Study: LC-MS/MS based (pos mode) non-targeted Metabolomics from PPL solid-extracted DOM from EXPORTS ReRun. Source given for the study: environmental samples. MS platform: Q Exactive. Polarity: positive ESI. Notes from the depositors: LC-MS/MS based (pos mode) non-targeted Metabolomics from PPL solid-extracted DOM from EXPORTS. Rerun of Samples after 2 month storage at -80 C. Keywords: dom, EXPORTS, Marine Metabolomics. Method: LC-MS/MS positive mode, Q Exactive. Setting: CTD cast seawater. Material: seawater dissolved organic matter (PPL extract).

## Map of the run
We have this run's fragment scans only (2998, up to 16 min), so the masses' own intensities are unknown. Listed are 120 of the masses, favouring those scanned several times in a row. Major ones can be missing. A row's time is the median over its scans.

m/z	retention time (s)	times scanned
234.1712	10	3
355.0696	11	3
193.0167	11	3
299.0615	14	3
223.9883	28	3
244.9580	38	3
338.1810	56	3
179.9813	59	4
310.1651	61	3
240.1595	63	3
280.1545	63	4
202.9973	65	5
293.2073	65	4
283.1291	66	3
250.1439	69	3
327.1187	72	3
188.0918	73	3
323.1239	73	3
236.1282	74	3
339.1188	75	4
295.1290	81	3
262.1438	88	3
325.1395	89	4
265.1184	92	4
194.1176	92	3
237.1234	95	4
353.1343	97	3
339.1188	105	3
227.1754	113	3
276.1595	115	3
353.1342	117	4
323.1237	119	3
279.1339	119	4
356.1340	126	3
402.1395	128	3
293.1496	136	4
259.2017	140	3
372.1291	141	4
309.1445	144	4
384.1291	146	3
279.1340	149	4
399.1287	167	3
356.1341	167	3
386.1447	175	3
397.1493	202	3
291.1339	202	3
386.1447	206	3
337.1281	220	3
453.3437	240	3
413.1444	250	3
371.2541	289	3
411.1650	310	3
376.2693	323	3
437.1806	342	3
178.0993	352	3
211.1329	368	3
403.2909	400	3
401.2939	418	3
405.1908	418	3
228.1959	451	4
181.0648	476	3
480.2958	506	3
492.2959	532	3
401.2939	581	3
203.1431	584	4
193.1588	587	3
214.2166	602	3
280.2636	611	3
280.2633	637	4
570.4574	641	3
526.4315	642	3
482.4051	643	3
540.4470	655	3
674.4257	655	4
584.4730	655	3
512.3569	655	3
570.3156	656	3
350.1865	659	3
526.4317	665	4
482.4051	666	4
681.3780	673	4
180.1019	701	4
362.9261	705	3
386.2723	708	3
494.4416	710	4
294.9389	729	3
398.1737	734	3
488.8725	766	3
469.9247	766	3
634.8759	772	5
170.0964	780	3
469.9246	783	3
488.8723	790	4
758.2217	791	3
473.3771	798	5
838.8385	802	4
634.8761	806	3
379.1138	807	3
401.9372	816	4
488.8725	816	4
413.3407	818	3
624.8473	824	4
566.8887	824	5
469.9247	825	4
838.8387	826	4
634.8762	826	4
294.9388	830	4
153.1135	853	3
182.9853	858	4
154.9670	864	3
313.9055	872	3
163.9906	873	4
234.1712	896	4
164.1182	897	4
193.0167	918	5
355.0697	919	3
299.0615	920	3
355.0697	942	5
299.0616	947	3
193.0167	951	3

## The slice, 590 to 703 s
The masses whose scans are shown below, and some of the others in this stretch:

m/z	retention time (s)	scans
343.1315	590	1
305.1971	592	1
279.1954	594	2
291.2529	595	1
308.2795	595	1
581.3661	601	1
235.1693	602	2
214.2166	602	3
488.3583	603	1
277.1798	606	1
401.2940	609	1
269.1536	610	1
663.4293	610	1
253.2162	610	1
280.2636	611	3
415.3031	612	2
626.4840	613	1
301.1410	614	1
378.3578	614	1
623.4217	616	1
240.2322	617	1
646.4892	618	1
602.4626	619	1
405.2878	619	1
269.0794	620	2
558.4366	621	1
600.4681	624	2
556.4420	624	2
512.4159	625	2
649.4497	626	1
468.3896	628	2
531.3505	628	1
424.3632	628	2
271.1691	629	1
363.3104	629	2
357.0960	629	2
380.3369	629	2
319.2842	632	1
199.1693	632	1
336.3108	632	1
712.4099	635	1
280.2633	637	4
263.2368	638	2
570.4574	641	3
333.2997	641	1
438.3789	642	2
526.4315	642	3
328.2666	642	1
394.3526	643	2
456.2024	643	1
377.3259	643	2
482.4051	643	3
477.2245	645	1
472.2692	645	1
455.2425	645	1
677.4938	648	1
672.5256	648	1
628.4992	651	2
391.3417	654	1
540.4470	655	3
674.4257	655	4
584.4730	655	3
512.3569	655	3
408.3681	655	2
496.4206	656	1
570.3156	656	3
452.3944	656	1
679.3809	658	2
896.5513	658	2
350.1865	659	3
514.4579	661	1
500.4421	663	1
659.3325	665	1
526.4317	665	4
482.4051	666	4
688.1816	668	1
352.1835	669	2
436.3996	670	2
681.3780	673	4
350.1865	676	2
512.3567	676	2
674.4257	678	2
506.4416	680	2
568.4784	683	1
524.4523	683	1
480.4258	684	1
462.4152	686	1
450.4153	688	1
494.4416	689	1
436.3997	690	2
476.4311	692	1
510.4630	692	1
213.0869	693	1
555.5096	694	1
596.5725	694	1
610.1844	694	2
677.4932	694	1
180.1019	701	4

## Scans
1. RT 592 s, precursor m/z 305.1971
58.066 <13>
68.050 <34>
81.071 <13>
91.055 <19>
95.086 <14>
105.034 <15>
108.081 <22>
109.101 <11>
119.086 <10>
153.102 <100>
Best ion formula, uncertain: C16H25N4O2+.
Peaks:
  58.066 C3H8N+
  68.050 C4H6N+
  81.071 C6H9+
  91.055 C7H7+
  95.086 C7H11+
  105.034 C7H5O+
  108.081 C7H10N+
  109.101 C8H13+
  119.086 C9H11+
  153.102 C8H13N2O+

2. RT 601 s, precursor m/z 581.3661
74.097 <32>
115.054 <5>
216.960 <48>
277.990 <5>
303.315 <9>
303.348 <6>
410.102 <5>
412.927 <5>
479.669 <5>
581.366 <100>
The ion is C30H54NaO9+. This ion alone may not settle the call.

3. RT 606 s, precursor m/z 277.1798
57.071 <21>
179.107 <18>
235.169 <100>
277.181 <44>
[M+H]+ of C17H24O3; a weak lead is (2,6-ditert-butyl-4-formylphenyl) acetate, CC(=O)Oc1c(C(C)(C)C)cc(C=O)cc1C(C)(C)C or something close to it.
Peaks:
  57.071 C4H9+
  179.107 C11H15O2+ loss of C6H10O
  235.169 C15H23O2+ loss of C2H2O
  277.181 precursor
Candidates for C17H24O3 [M+H]+, with the chance of each:
  (2,6-ditert-butyl-4-formylphenyl) acetate, CC(=O)Oc1c(C(C)(C)C)cc(C=O)cc1C(C)(C)C, p=0.38
  (2,4-ditert-butyl-6-formylphenyl) acetate, CC(=O)Oc1c(C=O)cc(C(C)(C)C)cc1C(C)(C)C, p=0.05
  (3,6-ditert-butyl-2-formylphenyl) acetate, CC(=O)Oc1c(C(C)(C)C)ccc(C(C)(C)C)c1C=O, p=0.03
  CC(=O)OC=C1C=C(C(C)(C)C)C(=O)C(C(C)(C)C)=C1, p=0.03
  something else, p=0.51

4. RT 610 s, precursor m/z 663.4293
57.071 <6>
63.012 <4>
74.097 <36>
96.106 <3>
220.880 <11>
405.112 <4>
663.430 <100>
The ion is C32H64NaO12+. This ion alone may not settle the call.

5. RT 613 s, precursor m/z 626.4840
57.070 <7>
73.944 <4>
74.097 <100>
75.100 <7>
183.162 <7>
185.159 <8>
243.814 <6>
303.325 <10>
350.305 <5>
Best ion formula, uncertain: C32H68NO10+. This ion alone may not settle the call.
Peaks:
  57.070 C4H9+
  74.097 C4H12N+

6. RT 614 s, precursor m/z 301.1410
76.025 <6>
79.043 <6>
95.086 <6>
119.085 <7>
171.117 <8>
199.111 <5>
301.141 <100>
Best ion formula, uncertain: C16H22NaO4+. This scan alone may not settle the call.
Peaks:
  95.086 C7H11+
  119.085 C9H11+
  171.117 C13H15+
  301.141 precursor

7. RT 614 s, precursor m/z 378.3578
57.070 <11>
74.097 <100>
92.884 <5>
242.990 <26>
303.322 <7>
By mass alone: 74.097 C4H12N+, 57.070 C4H9+. Formula: undetermined. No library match.

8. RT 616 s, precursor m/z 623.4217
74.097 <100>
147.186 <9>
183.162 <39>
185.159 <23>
By mass alone: 74.097 C4H12N+. Formula candidates: C41H55N2O3+ 0.10. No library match.

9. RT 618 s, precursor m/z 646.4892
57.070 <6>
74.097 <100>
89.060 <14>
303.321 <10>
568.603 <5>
Formula candidates: C35H68NO9+ 0.72. If C35H68NO9+: peaks explained: 74.097 C4H12N+, 57.070 C4H9+. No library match.

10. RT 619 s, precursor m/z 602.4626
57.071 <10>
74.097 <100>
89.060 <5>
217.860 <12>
By mass alone: 89.060 C4H9O2+, 74.097 C4H12N+. Formula candidates: C33H64NO8+ 0.45. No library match.

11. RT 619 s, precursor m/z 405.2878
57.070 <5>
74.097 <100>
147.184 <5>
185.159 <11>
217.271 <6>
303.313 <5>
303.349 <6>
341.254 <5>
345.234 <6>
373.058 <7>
By mass alone: 74.097 C4H12N+, 57.070 C4H9+. Formula: undetermined. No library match.

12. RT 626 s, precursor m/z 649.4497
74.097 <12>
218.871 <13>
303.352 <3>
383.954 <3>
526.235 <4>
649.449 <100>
The ion is C32H66NaO11+. This ion alone may not settle the call.

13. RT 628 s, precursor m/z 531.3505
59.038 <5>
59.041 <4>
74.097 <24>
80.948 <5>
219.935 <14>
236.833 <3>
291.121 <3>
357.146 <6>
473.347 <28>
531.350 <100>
The ion is C26H52NaO9+. This ion alone may not settle the call.

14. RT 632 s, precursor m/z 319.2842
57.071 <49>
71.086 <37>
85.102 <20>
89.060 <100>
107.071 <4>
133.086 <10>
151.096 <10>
Triethylene Glycol Monododecyl Ether, C18H38O4, [M+H]+, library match (level 2). SMILES CCCCCCCCCCCCOCCOCCOCCO Chain, branch and double-bond positions are not determined.
Peaks:
  57.071 C4H9+
  71.086 C5H11+
  85.102 C6H13+
  107.071 C4H11O3+
  151.096 C6H15O4+

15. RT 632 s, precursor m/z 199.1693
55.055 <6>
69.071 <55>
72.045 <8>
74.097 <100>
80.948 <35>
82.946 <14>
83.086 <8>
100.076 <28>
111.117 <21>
The ion is C12H23O2+. Some main peaks are unassigned, so the spectrum may be mixed.

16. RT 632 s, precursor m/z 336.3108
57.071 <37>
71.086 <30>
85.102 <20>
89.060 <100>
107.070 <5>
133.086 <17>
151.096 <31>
Appears at about the same time as scan 14, and together they fit one molecule, C18H38O4, as [M+H]+ there and [M+NH4]+ here. [M+NH4]+ of C18H38O4; probably Triethylene Glycol Monododecyl Ether, CCCCCCCCCCCCOCCOCCOCCO or a near isomer. Class: Organooxygen compounds.
Peaks:
  57.071 C4H9+
  71.086 C5H11+
  85.102 C6H13+
  107.070 C4H11O3+
  151.096 C6H15O4+

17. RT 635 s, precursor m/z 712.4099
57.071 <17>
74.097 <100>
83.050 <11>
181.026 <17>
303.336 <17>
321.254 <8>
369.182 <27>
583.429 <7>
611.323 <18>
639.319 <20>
By mass alone: 83.050 C5H7O+, 74.097 C4H12N+. Formula: undetermined. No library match.

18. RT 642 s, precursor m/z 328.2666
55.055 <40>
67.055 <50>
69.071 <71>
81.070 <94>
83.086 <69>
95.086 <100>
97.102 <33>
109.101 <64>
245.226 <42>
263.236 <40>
By mass alone: 109.101 C8H13+, 97.102 C7H13+, 95.086 C7H11+, 83.086 C6H11+, 81.070 C6H9+, 69.071 C5H9+, 67.055 C5H7+. Formula candidates: C19H38NOS+ 0.37. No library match.

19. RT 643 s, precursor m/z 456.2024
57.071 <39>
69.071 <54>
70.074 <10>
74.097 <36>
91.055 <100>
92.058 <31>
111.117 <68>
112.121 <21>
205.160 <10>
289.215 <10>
By mass alone: 111.117 C8H15+, 91.055 C7H7+, 74.097 C4H12N+, 69.071 C5H9+. Formula: undetermined. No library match.

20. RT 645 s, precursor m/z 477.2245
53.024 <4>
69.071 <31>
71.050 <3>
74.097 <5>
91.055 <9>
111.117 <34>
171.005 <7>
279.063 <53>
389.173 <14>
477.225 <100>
[M+Na]+ of C27H34O6; a weak lead is CC(C)C(=O)OCC(C)(C)C(OC(=O)c1ccccc1C(=O)OCc1ccccc1)C(C)C or something close to it. Class: Benzene and substituted derivatives.
Peaks:
  69.071 C5H9+
  71.050 C4H7O+
  91.055 C7H7+
  111.117 C8H15+
  279.063 C15H12NaO4+
  389.173 C23H26NaO4+ loss of C4H8O2
  477.225 precursor

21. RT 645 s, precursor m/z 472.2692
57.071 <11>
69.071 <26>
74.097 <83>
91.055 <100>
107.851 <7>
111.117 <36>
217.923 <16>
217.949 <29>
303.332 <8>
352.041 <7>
Elutes with scan 20, and together they fit one molecule, C27H34O6, as [M+Na]+ there and [M+NH4]+ here. That would make the ion C27H38NO6+.
Peaks:
  57.071 C4H9+
  69.071 C5H9+
  91.055 C7H7+
  111.117 C8H15+

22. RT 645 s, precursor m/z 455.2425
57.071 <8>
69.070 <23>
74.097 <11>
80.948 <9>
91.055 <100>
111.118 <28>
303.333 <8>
Elutes with scan 20, and the two masses fit one molecule, C27H34O6, as [M+Na]+ there and [M+H]+ here. That would make the ion C27H35O6+.
Peaks:
  57.071 C4H9+
  69.070 C5H9+
  91.055 C7H7+
  111.118 C8H15+
Candidates for C27H34O6 [M+H]+, with the chance of each:
  CC(C)C(=O)OCC(C)(C)C(OC(=O)c1ccccc1C(=O)OCc1ccccc1)C(C)C, p=0.46
  CCCC(=O)OCC(C)(C)C(OC(=O)c1ccccc1C(=O)OCc1ccccc1)C(C)C, p=0.03
  something else, p=0.51

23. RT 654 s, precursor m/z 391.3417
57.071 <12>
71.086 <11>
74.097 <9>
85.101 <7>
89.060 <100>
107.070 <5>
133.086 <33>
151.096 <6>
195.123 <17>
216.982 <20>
[M+H]+ of C22H46O5; a weak lead is 2-[2-[2-(2-tetradecoxyethoxy)ethoxy]ethoxy]ethanol, CCCCCCCCCCCCCCOCCOCCOCCOCCO or something close to it. Class: Organooxygen compounds.
Peaks:
  57.071 C4H9+
  71.086 C5H11+
  85.101 C6H13+
  107.070 C4H11O3+
  151.096 C6H15O4+
  195.123 C8H19O5+

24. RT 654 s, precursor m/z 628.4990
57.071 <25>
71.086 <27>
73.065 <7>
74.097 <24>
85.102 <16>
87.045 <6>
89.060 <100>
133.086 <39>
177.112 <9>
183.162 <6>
The ion is C32H70NO10+. Class: Organooxygen compounds.
Peaks:
  57.071 C4H9+
  71.086 C5H11+
  73.065 C4H9O+
  85.102 C6H13+
  87.045 C4H7O2+
  89.060 C4H9O2+
  133.086 C6H13O3+
  177.112 C8H17O4+

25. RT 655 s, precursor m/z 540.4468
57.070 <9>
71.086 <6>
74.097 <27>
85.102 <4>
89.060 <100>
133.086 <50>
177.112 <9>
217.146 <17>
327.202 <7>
The ion is C28H62NO8+. Class: Organooxygen compounds.
Peaks:
  57.070 C4H9+
  71.086 C5H11+
  85.102 C6H13+
  327.202 C14H31O8+

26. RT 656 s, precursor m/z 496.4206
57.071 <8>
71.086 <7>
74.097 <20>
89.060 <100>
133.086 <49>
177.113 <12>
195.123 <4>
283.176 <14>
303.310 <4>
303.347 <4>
The ion is C26H58NO7+. Class: Organooxygen compounds.
Peaks:
  57.071 C4H9+
  71.086 C5H11+
  195.123 C8H19O5+
  283.176 C12H27O7+

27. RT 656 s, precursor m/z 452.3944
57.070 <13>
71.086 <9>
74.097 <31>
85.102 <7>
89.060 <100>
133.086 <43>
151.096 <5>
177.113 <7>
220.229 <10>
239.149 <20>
The ion is C24H54NO6+. Class: Organooxygen compounds.
Peaks:
  57.070 C4H9+
  71.086 C5H11+
  85.102 C6H13+
  151.096 C6H15O4+
  239.149 C10H23O6+

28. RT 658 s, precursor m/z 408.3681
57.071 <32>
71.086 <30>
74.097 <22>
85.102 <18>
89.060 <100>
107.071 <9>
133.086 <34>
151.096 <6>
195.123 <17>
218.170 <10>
Elutes with scan 23, and the two masses fit one molecule, C22H46O5, as [M+H]+ there and [M+NH4]+ here. The ion is then C22H50NO5+.
Peaks:
  57.071 C4H9+
  71.086 C5H11+
  85.102 C6H13+
  107.071 C4H11O3+
  151.096 C6H15O4+
  195.123 C8H19O5+

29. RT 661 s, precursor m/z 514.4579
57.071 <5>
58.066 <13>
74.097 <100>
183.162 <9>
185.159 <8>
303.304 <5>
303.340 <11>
By mass alone: 74.097 C4H12N+, 58.066 C3H8N+, 57.071 C4H9+. Formula candidates: C29H60N3O4+ 0.09. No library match.

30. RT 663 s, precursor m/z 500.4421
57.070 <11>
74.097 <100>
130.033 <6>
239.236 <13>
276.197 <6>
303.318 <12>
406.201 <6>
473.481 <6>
By mass alone: 74.097 C4H12N+, 57.070 C4H9+. Formula: undetermined. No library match.

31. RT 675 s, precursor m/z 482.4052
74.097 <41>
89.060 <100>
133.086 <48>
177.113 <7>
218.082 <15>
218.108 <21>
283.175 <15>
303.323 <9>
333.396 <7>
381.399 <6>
The ion is C25H56NO7+. Class: Organooxygen compounds.
Peaks:
  283.175 C12H27O7+

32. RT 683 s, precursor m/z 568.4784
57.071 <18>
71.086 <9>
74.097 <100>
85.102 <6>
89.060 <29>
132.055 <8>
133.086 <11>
The ion is C30H66NO8+. Class: Organooxygen compounds.
Peaks:
  57.071 C4H9+
  71.086 C5H11+
  85.102 C6H13+

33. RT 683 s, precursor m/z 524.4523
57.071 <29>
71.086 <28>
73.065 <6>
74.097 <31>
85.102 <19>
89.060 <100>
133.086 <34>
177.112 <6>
The ion is C28H62NO7+. Class: Organooxygen compounds.
Peaks:
  57.071 C4H9+
  71.086 C5H11+
  73.065 C4H9O+
  85.102 C6H13+

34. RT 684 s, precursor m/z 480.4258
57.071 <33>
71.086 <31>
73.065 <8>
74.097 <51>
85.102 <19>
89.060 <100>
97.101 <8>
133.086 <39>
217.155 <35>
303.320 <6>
The ion is C26H58NO6+. Class: Organooxygen compounds.
Peaks:
  57.071 C4H9+
  71.086 C5H11+
  73.065 C4H9O+
  85.102 C6H13+
  97.101 C7H13+

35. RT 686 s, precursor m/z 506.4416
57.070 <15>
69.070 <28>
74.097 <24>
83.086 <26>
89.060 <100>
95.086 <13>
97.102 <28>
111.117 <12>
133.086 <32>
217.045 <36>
The ion is C28H60NO6+. Class: Organooxygen compounds.
Peaks:
  57.070 C4H9+
  69.070 C5H9+
  83.086 C6H11+
  95.086 C7H11+
  97.102 C7H13+
  111.117 C8H15+

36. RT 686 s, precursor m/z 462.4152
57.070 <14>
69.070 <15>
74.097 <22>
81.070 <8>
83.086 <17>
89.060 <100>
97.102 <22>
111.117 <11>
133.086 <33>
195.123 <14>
The ion is C26H56NO5+. Class: Organooxygen compounds.
Peaks:
  57.070 C4H9+
  69.070 C5H9+
  81.070 C6H9+
  83.086 C6H11+
  97.102 C7H13+
  111.117 C8H15+
  195.123 C8H19O5+

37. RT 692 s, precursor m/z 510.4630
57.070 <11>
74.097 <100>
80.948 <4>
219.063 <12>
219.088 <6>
By mass alone: 74.097 C4H12N+, 57.070 C4H9+. Formula candidates: C30H60N3O3+ 0.18. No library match.

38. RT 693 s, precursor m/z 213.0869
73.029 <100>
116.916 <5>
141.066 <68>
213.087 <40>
C9H13N2O4+; most likely C9H12N2O4 as [M+H]+. No structure assigned.
Peaks:
  73.029 C3H5O2+
  141.066 C6H9N2O2+ loss of C3H4O2
  213.087 precursor

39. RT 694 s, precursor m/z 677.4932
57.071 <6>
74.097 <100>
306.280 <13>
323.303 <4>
By mass alone: 74.097 C4H12N+, 57.071 C4H9+. Formula: undetermined. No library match.

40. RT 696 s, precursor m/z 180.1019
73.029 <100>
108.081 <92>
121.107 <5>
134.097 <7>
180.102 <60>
The ion is C10H14NO2+.
Peaks:
  73.029 C3H5O2+
  108.081 C7H10N+ loss of C3H4O2
  134.097 C9H12N+ loss of CH2O2
  180.102 precursor
Candidates for C10H13NO2 [M+H]+, with the chance of each:
  3-hydroxy-N-(4-methylphenyl)propanamide, Cc1ccc(NC(=O)CCO)cc1, p=0.07
  5-(3-hydroxypropionyl)-2,3-dihydro-1H-pyrrolizine, O=C(CCO)c1ccc2n1CCC2, p=0.03
  something else, p=0.90

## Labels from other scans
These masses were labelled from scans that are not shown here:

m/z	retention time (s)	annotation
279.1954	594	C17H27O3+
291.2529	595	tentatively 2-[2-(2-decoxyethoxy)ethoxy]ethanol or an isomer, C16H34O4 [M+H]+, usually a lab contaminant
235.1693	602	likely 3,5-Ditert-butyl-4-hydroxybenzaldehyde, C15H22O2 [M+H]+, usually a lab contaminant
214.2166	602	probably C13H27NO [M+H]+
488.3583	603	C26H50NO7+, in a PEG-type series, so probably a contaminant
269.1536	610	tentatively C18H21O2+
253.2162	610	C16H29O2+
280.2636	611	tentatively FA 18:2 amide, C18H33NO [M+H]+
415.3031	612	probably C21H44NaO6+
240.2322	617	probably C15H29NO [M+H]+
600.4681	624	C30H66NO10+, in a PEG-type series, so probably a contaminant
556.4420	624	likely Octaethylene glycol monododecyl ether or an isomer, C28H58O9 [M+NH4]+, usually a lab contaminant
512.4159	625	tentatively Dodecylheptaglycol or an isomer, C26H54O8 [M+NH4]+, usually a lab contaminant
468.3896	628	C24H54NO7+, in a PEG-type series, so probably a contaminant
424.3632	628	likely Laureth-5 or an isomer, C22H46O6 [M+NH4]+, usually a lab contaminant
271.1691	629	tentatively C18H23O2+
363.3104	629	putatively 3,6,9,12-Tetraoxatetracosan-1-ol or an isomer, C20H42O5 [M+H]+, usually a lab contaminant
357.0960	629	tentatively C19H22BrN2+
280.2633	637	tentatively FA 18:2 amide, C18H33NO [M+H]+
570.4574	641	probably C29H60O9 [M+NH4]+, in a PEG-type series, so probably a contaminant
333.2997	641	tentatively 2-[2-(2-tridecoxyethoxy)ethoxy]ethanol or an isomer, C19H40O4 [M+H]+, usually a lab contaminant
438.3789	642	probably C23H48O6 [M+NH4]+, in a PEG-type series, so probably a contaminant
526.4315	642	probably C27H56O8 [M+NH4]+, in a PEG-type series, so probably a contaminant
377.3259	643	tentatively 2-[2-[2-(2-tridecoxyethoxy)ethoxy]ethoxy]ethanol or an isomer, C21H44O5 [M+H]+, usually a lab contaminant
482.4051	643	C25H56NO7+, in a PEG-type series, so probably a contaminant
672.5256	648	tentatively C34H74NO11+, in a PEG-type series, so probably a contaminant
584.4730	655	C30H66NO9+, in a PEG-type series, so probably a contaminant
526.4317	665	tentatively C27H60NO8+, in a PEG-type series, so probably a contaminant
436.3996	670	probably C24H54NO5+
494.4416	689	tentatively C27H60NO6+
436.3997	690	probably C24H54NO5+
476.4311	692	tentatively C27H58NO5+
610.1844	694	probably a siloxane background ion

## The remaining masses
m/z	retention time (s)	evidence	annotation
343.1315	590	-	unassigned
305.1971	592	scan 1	tentatively C16H25N4O2+
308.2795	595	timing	probably [M+NH4]+ of the molecule that gives 291.2529 (tentatively 2-[2-(2-decoxyethoxy)ethoxy]ethanol or an isomer), usually a lab contaminant
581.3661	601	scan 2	probably C30H54NaO9+
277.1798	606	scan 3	tentatively (2,6-ditert-butyl-4-formylphenyl) acetate or an isomer, C17H24O3 [M+H]+, usually a lab contaminant
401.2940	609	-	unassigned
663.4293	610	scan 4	probably C32H64NaO12+
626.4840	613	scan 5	tentatively C32H68NO10+
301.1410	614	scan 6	tentatively C16H22NaO4+
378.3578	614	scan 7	unassigned
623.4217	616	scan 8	unassigned
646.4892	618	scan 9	unassigned
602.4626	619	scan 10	unassigned
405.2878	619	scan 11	unassigned
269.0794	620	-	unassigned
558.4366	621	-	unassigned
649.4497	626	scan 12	probably C32H66NaO11+
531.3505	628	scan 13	probably C26H52NaO9+
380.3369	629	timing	probably [M+NH4]+ of the molecule that gives 363.3104 (putatively 3,6,9,12-Tetraoxatetracosan-1-ol or an isomer), usually a lab contaminant
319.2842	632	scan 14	putatively Triethylene Glycol Monododecyl Ether or an isomer, C18H38O4 [M+H]+, usually a lab contaminant
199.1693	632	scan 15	probably C12H23O2+ (the spectrum may be mixed)
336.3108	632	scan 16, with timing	probably [M+NH4]+ of the molecule that gives 319.2842 (putatively Triethylene Glycol Monododecyl Ether or an isomer), usually a lab contaminant
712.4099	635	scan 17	unassigned
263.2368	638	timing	probably [M+H-NH3]+ of the molecule that gives 280.2633 (tentatively FA 18:2 amide)
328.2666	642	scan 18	unassigned
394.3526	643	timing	probably [M+NH4]+ of the molecule that gives 377.3259 (C21H44O5), usually a lab contaminant
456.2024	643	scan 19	unassigned
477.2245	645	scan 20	tentatively CC(C)C(=O)OCC(C)(C)C(OC(=O)c1ccccc1C(=O)OCc1ccccc1)C(C)C or an isomer, C27H34O6 [M+Na]+, usually a lab contaminant
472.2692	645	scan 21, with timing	probably [M+NH4]+ of the molecule that gives 477.2245 (C27H34O6), usually a lab contaminant
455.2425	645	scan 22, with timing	probably [M+H]+ of the molecule that gives 477.2245 (C27H34O6), usually a lab contaminant
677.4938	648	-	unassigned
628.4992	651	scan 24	C32H70NO10+, in a PEG-type series, so probably a contaminant
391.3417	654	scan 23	tentatively 2-[2-[2-(2-tetradecoxyethoxy)ethoxy]ethoxy]ethanol or an isomer, C22H46O5 [M+H]+, usually a lab contaminant
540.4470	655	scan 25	C28H62NO8+, in a PEG-type series, so probably a contaminant
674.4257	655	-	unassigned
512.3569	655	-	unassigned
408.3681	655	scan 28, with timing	probably [M+NH4]+ of the molecule that gives 391.3417 (C22H46O5), usually a lab contaminant
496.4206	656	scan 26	C26H58NO7+, in a PEG-type series, so probably a contaminant
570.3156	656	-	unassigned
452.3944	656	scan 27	C24H54NO6+, in a PEG-type series, so probably a contaminant
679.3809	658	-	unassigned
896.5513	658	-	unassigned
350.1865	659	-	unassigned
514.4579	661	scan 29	unassigned
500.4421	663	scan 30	unassigned
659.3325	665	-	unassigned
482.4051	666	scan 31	C25H56NO7+, in a PEG-type series, so probably a contaminant
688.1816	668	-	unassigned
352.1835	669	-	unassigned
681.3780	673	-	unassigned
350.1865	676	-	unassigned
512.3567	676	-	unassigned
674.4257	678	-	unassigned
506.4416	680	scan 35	C28H60NO6+
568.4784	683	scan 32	C30H66NO8+
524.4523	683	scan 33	C28H62NO7+
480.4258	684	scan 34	C26H58NO6+
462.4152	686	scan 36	C26H56NO5+
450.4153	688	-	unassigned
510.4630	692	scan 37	unassigned
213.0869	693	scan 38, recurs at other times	probably C9H12N2O4 [M+H]+ (perhaps background, or a peak's tail)
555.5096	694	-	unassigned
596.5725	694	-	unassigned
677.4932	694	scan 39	unassigned
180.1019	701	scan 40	C10H14NO2+

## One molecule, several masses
- At 595 s, 2 masses probably come from one molecule, tentatively 2-[2-(2-decoxyethoxy)ethoxy]ethanol or an isomer (C16H34O4), usually a lab contaminant: 291.2529 [M+H]+ and 308.2795 [M+NH4]+.
- At 629 s, 2 masses probably come from one molecule, putatively 3,6,9,12-Tetraoxatetracosan-1-ol or an isomer (C20H42O5), usually a lab contaminant: 363.3104 [M+H]+ and 380.3369 [M+NH4]+.
- At 632 s, 2 masses probably come from one molecule, putatively Triethylene Glycol Monododecyl Ether or an isomer (C18H38O4), usually a lab contaminant: 319.2842 [M+H]+ and 336.3108 [M+NH4]+.
- At 637 s, 2 masses probably come from one molecule, tentatively FA 18:2 amide (C18H33NO): 280.2633 [M+H]+ and 263.2368 [M+H-NH3]+.
- At 643 s, 2 masses probably come from one molecule, tentatively 2-[2-[2-(2-tridecoxyethoxy)ethoxy]ethoxy]ethanol or an isomer (C21H44O5), usually a lab contaminant: 377.3259 [M+H]+ and 394.3526 [M+NH4]+.
- At 645 s, 3 masses probably come from one molecule, tentatively CC(C)C(=O)OCC(C)(C)C(OC(=O)c1ccccc1C(=O)OCc1ccccc1)C(C)C or an isomer (C27H34O6), usually a lab contaminant: 477.2245 [M+Na]+, 455.2425 [M+H]+ and 472.2692 [M+NH4]+.
- At 654 s, 2 masses probably come from one molecule, tentatively 2-[2-[2-(2-tetradecoxyethoxy)ethoxy]ethoxy]ethanol or an isomer (C22H46O5), usually a lab contaminant: 391.3417 [M+H]+ and 408.3681 [M+NH4]+.